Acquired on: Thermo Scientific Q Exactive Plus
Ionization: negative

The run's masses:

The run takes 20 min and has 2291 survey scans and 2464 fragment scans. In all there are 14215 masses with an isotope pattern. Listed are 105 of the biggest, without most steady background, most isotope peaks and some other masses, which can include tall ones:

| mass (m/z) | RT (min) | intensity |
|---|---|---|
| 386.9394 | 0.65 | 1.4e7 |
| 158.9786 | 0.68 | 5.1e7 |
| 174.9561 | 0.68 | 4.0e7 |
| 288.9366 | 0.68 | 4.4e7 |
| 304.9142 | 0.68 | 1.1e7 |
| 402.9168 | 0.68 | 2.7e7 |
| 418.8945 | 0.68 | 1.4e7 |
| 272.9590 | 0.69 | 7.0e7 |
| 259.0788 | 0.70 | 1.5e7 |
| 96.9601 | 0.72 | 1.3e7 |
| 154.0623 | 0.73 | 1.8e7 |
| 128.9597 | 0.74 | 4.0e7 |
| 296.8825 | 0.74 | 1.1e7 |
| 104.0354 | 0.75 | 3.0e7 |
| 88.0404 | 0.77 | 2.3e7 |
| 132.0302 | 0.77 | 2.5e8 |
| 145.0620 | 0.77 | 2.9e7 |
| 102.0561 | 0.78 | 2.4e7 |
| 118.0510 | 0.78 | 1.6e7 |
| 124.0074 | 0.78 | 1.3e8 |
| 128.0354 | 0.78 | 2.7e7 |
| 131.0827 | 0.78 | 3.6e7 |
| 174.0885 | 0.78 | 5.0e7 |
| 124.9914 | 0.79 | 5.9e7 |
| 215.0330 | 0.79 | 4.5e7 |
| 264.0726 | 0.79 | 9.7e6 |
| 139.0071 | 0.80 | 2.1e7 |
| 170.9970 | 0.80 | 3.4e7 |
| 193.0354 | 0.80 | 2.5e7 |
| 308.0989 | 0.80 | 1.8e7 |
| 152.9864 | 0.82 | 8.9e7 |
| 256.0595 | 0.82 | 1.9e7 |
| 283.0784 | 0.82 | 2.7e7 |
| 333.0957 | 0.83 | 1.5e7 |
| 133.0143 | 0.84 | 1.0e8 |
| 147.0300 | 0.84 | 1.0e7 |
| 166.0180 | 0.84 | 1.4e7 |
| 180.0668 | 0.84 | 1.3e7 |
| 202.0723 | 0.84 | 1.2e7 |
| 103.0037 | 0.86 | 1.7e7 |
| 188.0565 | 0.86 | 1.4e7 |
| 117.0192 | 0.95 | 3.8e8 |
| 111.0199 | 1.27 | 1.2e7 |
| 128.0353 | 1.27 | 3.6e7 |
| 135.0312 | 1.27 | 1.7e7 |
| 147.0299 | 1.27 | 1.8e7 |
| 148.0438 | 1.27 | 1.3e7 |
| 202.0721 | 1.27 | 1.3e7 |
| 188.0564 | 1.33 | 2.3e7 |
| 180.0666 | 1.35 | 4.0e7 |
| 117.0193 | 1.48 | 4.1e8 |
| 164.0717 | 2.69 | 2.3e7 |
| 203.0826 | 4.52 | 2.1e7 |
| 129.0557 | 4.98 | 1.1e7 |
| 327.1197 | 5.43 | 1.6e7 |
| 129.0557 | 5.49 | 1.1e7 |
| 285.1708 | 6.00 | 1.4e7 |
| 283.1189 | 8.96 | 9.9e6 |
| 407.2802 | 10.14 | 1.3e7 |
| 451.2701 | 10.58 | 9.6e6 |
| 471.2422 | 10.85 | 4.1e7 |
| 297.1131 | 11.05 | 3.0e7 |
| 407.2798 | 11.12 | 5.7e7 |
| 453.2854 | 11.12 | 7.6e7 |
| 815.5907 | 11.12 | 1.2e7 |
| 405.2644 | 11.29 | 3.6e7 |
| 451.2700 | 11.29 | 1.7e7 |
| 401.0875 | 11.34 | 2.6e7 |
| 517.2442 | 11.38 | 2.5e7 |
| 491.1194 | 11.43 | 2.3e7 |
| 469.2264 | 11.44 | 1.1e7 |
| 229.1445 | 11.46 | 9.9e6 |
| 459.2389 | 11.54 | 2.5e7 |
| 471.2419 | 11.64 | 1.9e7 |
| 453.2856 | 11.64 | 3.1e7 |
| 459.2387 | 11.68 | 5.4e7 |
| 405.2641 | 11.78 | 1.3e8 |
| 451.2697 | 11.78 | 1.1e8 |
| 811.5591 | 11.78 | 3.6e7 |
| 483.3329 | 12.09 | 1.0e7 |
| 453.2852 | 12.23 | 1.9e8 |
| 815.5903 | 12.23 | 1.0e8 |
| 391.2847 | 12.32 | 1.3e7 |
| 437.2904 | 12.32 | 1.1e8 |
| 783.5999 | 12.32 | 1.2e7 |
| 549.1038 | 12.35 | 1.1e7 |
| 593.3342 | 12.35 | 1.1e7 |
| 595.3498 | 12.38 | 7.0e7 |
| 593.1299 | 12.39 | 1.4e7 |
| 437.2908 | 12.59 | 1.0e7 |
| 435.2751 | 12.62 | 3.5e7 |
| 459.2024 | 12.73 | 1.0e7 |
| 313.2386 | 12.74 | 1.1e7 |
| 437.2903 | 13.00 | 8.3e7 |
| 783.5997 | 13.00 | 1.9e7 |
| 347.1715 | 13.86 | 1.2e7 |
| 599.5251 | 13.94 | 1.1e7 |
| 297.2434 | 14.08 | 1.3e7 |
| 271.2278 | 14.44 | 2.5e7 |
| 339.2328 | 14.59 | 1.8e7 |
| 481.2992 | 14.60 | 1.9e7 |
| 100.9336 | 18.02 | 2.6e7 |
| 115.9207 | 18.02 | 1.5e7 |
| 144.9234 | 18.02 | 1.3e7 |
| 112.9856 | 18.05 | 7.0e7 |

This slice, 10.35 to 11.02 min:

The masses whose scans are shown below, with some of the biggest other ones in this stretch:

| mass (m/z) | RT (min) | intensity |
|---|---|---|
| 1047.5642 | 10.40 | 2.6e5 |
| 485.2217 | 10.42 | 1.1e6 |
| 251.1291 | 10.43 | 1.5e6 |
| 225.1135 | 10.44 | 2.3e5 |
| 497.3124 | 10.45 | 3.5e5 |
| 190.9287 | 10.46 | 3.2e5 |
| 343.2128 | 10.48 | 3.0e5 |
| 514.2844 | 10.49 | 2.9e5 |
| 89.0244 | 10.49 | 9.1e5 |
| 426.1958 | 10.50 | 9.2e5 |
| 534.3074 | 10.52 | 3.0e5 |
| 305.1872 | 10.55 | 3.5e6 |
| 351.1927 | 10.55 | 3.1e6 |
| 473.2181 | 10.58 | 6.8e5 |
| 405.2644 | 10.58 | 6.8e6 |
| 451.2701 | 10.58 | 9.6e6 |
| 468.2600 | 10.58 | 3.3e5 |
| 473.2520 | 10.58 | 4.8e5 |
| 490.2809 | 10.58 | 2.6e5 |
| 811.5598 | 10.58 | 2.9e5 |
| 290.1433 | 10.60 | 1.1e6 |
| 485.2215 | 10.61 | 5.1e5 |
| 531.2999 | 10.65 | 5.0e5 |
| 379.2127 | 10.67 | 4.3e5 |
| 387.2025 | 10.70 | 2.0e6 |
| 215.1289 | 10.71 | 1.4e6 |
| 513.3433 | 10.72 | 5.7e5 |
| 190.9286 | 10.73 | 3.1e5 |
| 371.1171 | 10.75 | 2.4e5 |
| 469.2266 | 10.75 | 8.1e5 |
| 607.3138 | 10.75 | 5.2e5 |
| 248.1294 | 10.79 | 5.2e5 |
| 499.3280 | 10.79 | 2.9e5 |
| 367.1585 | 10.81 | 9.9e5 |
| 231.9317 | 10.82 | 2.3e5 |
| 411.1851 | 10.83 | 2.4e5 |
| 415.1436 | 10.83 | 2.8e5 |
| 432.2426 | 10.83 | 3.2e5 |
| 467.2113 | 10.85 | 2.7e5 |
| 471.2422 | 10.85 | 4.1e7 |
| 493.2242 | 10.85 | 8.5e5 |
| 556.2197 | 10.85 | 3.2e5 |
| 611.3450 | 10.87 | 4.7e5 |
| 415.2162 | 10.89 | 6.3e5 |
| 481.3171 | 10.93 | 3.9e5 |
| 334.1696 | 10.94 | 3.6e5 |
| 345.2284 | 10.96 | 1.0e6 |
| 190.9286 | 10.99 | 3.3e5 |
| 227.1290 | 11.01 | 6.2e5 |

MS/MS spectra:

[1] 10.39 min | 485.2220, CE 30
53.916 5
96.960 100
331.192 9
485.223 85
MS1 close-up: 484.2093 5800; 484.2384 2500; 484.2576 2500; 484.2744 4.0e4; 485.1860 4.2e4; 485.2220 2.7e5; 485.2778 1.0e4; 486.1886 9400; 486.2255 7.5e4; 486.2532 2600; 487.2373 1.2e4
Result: Ion C24H37O8S-, likely [M-H]- of C24H38O8S; structure open. Confidence 0.82. Class: Steroids and steroid derivatives.
Peak assignments:
- m/z 96.960 HO4S-
- m/z 331.192 C20H27O4-
- m/z 485.223 C24H37O8S- (precursor)
Candidates for C24H38O8S [M-H]-, with the chance of each:
- CC(CCC(=O)O)C1CCC2C3C(OS(=O)(=O)O)CC4CC(=O)CCC4(C)C3CC(O)C12C, p=23%
- CC(CCC(=O)O)C1CCC2C3C(O)CC4CC(OS(=O)(=O)O)CCC4(C)C3CC(=O)C12C (in silico), p=5%
- something else, p=72%

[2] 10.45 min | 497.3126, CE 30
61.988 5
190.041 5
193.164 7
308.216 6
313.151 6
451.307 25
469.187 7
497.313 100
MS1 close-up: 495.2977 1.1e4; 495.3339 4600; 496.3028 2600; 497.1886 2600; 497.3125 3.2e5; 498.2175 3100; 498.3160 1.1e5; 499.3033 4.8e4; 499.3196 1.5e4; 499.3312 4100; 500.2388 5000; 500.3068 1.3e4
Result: Ion formula probably C27H45O8-.

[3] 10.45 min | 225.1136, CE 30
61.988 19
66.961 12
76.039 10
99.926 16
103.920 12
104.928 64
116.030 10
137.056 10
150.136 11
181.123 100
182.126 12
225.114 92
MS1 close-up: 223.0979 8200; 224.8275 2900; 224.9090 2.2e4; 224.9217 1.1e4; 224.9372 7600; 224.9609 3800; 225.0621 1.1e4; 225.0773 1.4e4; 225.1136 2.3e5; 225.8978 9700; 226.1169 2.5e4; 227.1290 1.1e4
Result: Ion formula C12H17O4-; adduct and structure open. This scan alone may not settle the call.

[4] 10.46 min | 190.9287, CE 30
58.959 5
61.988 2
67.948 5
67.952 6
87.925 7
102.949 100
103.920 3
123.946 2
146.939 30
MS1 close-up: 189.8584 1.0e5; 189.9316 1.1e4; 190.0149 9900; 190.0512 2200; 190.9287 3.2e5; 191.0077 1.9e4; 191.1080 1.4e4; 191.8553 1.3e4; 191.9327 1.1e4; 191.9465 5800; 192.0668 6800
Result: Likely inorganic or metal-containing ion. Confidence 0.80.

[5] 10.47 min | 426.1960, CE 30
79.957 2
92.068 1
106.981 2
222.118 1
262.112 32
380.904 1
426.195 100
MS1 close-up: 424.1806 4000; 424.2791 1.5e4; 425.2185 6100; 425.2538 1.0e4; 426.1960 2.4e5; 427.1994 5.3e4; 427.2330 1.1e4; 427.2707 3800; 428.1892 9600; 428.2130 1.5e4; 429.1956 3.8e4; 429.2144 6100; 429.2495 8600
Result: Ion formula probably C21H32NO6S-. Confidence 0.54.
Peak assignments:
- m/z 106.981 C2H3O3S-
- m/z 262.112 C11H20NO4S-
- m/z 426.195 C21H32NO6S- (precursor)

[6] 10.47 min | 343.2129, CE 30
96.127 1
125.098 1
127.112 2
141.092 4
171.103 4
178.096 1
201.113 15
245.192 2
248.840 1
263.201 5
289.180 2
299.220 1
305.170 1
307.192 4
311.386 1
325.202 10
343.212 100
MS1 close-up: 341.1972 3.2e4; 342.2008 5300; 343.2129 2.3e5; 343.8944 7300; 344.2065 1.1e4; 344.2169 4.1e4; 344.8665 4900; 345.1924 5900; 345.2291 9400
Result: Tentatively the lipid FA 18:2;O4 (C18H32O6, [M-H]-). Confidence 0.62.
Peak assignments:
- m/z 125.098 C8H13O-
- m/z 127.112 C8H15O-
- m/z 141.092 C8H13O2-
- m/z 171.103 C9H15O3-
- m/z 201.113 C10H17O4-
- m/z 263.201 C17H27O2-
- m/z 289.180 C18H25O3-
- m/z 307.192 C18H27O4-
- m/z 325.202 C18H29O5-
- m/z 343.212 C18H31O6- (precursor)

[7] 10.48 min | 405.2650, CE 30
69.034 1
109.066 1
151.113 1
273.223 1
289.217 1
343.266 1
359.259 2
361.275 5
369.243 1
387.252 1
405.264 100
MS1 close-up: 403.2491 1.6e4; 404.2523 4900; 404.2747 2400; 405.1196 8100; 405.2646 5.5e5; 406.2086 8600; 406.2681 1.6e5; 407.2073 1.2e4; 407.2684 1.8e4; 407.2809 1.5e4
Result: Ion formula C24H37O5-; adduct and structure open. Confidence 1.00. Class: Steroids and steroid derivatives.
Peak assignments:
- m/z 69.034 C4H5O-
- m/z 109.066 C7H9O-
- m/z 151.113 C10H15O-
- m/z 273.223 C19H29O-
- m/z 289.217 C19H29O2-
- m/z 359.259 C23H35O3-
- m/z 361.275 C23H37O3-
- m/z 369.243 C24H33O3-
- m/z 387.252 C24H35O4-
- m/z 405.264 C24H37O5- (precursor)

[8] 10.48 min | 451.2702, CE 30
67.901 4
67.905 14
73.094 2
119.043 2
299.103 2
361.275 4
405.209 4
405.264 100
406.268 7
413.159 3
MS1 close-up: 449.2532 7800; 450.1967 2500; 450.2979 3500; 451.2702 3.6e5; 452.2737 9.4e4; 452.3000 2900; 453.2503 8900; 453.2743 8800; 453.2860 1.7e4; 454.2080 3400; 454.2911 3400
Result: Comes out with scan 7, and the two masses fit one molecule, C24H38O5, as [M-H]- there and [M+HCOO]- here. The ion is then C25H39O7-.
Peak assignments:
- m/z 405.264 C24H37O5-

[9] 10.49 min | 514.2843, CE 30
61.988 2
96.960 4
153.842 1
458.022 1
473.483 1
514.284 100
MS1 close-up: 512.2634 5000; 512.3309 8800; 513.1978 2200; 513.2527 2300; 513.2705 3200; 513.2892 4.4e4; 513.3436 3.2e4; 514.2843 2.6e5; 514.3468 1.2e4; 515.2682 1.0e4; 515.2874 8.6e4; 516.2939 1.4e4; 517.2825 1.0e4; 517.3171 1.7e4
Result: Ion formula probably C26H44NO7S-. Confidence 0.83.
Peak assignments:
- m/z 96.960 HO4S-
- m/z 514.284 C26H44NO7S- (precursor)

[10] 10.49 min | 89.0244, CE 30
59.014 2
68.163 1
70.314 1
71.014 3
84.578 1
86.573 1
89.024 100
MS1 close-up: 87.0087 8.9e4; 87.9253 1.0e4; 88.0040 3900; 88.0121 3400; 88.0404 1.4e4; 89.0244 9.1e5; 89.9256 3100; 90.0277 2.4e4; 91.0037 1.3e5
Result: [M-H]- of C3H6O3; a weak lead is Glyceraldehyde, O=CC(O)CO or something close to it.

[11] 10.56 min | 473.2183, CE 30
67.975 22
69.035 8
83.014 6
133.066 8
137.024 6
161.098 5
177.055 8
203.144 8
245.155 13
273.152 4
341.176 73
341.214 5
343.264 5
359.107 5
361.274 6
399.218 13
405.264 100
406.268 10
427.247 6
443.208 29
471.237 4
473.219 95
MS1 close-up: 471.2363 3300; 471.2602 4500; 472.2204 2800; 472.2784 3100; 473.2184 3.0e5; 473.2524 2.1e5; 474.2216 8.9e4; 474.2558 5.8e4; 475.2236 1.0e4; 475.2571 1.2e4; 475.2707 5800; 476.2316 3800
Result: Ion formula probably C26H33O8-.

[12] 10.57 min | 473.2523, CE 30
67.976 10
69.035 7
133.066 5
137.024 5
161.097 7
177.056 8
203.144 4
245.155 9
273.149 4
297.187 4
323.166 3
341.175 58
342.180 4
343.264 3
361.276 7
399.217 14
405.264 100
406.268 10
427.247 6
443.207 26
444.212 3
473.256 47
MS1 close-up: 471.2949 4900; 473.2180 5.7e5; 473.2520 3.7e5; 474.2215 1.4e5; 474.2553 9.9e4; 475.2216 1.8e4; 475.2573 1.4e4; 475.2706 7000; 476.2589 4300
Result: Elutes with scan 7, and together they fit one molecule, C24H38O5, as [M-H]- there and [M-H+HCOONa]- here. That would make the ion C25H38NaO7-.
Peak assignments:
- m/z 69.035 C4H5O-
- m/z 133.066 C9H9O-
- m/z 137.024 C7H5O3-
- m/z 161.097 C11H13O-
- m/z 177.056 C10H9O3-
- m/z 203.144 C14H19O-
- m/z 245.155 C16H21O2-
- m/z 361.276 C23H37O3-
- m/z 399.217 C24H31O5-
- m/z 405.264 C24H37O5-
- m/z 427.247 C24H36NaO5-
- m/z 473.256 C25H38NaO7- (precursor)

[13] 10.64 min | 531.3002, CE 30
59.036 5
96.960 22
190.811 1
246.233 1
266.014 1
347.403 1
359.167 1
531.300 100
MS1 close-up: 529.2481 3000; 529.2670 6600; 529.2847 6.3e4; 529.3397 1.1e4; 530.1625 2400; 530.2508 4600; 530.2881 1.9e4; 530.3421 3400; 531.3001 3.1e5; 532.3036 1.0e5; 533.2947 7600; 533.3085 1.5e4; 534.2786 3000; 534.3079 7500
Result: [M-H]- of C27H48O8S; a weak lead is 5b-Cyprinol sulfate, CC(CCCC(CO)COS(=O)(=O)O)C1CCC2C3C(O)CC4CC(O)CCC4(C)C3CC(O)C12C or something close to it. Confidence 0.68. Class: Steroids and steroid derivatives.
Peak assignments:
- m/z 96.960 HO4S-
- m/z 531.300 C27H47O8S- (precursor)
Candidates for C27H48O8S [M-H]-, with the chance of each:
- 5b-Cyprinol sulfate, CC(CCCC(CO)COS(=O)(=O)O)C1CCC2C3C(O)CC4CC(O)CCC4(C)C3CC(O)C12C, p=28%
- CC(C)C(O)CCC(C)C1CC(OS(=O)(=O)O)C2C3CC(O)C4(O)CC(O)CCC4(C)C3CCC12C, p=7%
- CC(CCCC(CO)CO)C1CCC2C3C(O)CC4CC(OS(=O)(=O)O)CCC4(C)C3CC(O)C12C, p=6%
- something else, p=59%

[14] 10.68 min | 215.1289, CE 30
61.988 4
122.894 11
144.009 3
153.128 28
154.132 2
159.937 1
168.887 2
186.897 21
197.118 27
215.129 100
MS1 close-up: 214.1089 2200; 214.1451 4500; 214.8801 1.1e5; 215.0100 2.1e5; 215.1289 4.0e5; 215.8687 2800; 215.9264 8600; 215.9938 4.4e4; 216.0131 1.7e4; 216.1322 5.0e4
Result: Ion formula probably C11H19O4-. Confidence 0.85. Class: Fatty Acyls. This scan alone may not settle the call.
Peak assignments:
- m/z 153.128 C10H17O-
- m/z 197.118 C11H17O3-
- m/z 215.129 C11H19O4- (precursor)

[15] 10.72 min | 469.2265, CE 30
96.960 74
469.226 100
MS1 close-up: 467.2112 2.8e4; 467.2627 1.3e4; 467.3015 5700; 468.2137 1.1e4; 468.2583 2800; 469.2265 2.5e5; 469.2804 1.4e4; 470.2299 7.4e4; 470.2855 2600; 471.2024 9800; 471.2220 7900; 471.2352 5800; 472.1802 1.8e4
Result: Ion formula probably C24H37O7S-. This scan alone may not settle the call. Confidence 0.69.
Peak assignments:
- m/z 96.960 HO4S-
- m/z 469.226 C24H37O7S- (precursor)

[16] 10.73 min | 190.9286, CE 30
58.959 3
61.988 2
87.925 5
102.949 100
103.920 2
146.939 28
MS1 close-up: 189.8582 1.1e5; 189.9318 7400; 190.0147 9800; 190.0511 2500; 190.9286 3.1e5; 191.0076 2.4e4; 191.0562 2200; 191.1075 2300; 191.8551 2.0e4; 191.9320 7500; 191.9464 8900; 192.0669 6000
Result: Likely inorganic or metal-containing ion. Confidence 0.80.

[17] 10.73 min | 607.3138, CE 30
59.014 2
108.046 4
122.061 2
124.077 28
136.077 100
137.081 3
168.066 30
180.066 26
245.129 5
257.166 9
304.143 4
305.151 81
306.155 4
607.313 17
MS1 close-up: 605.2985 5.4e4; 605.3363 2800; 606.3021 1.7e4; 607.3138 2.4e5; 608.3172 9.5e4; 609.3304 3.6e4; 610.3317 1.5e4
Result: Ion C33H43N4O7-, likely [M-H]- of C33H44N4O7; structure open. Confidence 0.86. Class: Tetrapyrroles and derivatives.
Peak assignments:
- m/z 124.077 C7H10NO-
- m/z 136.077 C8H10NO-
- m/z 168.066 C8H10NO3-
- m/z 180.066 C9H10NO3-
- m/z 245.129 C14H17N2O2-
- m/z 257.166 C16H21N2O-
- m/z 305.151 C16H21N2O4-
- m/z 607.313 C33H43N4O7- (precursor)

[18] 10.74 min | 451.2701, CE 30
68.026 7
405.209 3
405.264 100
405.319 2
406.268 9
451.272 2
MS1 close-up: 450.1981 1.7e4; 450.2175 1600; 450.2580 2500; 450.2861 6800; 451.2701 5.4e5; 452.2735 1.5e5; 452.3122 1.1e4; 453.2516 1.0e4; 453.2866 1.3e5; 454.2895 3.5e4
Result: This mass peaks at the same time as that of scan 7, and together they fit one molecule, C24H38O5, as [M-H]- there and [M+HCOO]- here. The ion is then C25H39O7-.
Peak assignments:
- m/z 405.264 C24H37O5-
- m/z 451.272 C25H39O7- (precursor)

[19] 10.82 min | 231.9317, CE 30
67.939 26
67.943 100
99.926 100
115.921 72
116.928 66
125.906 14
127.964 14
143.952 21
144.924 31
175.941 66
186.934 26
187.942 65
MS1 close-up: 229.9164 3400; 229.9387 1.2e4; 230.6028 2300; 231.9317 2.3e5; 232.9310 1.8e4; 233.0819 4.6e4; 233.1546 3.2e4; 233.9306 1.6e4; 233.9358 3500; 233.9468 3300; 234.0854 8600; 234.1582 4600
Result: Likely inorganic or metal-containing ion. Confidence 0.80.

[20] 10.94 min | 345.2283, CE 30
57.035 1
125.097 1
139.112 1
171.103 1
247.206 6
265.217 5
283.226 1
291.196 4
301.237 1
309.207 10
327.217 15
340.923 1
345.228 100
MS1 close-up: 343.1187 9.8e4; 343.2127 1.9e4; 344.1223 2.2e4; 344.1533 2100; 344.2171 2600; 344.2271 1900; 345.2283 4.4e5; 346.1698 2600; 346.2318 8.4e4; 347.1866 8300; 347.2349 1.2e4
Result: Ion C18H33O6-, likely [M-H]- of C18H34O6; structure open. Confidence 1.00. Class: Fatty Acyls.
Peak assignments:
- m/z 57.035 C3H5O-
- m/z 125.097 C8H13O-
- m/z 139.112 C9H15O-
- m/z 171.103 C9H15O3-
- m/z 247.206 C17H27O-
- m/z 265.217 C17H29O2-
- m/z 291.196 C18H27O3-
- m/z 301.237 C17H33O4-
- m/z 309.207 C18H29O4-
- m/z 327.217 C18H31O5-
- m/z 345.228 C18H33O6- (precursor)

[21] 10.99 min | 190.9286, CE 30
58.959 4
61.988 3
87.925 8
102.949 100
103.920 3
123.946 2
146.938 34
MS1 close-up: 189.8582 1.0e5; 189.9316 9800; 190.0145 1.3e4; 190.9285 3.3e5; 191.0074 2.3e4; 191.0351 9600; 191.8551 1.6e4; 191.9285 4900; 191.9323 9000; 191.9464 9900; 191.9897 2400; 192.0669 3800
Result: Likely inorganic or metal-containing ion. Confidence 0.80.

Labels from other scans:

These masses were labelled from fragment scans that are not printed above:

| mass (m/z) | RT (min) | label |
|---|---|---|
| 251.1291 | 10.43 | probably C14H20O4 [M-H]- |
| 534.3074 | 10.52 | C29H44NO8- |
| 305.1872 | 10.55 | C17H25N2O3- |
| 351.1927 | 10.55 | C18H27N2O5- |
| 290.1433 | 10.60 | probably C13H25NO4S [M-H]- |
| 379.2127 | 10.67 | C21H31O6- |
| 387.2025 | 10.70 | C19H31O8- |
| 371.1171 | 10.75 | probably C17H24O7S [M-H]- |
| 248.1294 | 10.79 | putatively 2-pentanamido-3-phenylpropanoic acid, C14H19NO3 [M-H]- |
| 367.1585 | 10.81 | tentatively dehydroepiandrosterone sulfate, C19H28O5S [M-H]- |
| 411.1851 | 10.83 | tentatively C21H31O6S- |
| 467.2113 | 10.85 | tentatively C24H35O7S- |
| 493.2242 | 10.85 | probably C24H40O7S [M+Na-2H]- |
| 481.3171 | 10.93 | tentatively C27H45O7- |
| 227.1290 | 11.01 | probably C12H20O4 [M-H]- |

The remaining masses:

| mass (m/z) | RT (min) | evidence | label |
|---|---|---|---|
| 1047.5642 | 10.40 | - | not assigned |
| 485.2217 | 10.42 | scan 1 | probably C24H38O8S [M-H]- |
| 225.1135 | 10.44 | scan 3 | probably C12H17O4- |
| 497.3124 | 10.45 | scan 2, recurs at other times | tentatively C27H45O8- (perhaps background, or a peak's tail) |
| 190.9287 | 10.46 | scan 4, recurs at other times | probably an inorganic or metal-containing ion (perhaps background, or a peak's tail) |
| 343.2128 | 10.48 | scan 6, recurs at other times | tentatively FA 18:2;O4, C18H32O6 [M-H]- (perhaps background, or a peak's tail) |
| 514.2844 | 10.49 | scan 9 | tentatively C26H44NO7S- |
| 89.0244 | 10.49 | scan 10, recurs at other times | tentatively Glyceraldehyde or an isomer, C3H6O3 [M-H]- (perhaps background, or a peak's tail) |
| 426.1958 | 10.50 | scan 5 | tentatively C21H32NO6S- |
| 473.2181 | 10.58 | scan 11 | tentatively C26H33O8- |
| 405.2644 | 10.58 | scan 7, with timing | probably [M-H]- of the molecule that gives 451.2701 (C24H38O5) |
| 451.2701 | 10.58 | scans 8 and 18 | probably C25H39O7-, which with 405.2644, 468.2600 and 473.2520 fits [M+HCOO]- of C24H38O5 |
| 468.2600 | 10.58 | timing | probably [M+NO3]- of the molecule that gives 451.2701 (C24H38O5) |
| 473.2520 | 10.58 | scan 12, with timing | probably [M-H+HCOONa]- of the molecule that gives 451.2701 (C24H38O5) |
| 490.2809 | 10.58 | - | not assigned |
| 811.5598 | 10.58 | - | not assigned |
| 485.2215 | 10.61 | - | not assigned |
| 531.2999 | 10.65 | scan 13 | tentatively 5b-Cyprinol sulfate or an isomer, C27H48O8S [M-H]- |
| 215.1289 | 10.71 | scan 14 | tentatively C11H19O4- |
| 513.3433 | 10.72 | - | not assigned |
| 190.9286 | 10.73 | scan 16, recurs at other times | probably an inorganic or metal-containing ion (perhaps background, or a peak's tail) |
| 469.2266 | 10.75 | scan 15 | tentatively C24H37O7S- |
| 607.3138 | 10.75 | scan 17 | probably C33H44N4O7 [M-H]- |
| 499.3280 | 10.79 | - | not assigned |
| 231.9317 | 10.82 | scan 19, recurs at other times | probably an inorganic or metal-containing ion (perhaps background, or a peak's tail) |
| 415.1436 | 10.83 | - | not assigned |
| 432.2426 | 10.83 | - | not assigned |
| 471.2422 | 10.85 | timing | probably [M-H]- of the molecule that gives 493.2242 (C24H40O7S) |
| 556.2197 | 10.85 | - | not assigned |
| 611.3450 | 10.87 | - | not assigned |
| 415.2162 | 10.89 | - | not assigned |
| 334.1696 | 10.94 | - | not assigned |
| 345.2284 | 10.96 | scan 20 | probably C18H34O6 [M-H]- |
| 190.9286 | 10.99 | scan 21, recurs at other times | probably an inorganic or metal-containing ion (perhaps background, or a peak's tail) |

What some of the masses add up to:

- At 10.58 min, 4 masses probably come from one molecule, C24H38O5: 451.2701 [M+HCOO]-, 405.2644 [M-H]-, 468.2600 [M+NO3]- and 473.2520 [M-H+HCOONa]-.
- At 10.85 min, 2 masses probably come from one molecule, C24H40O7S: 493.2242 [M+Na-2H]- and 471.2422 [M-H]-.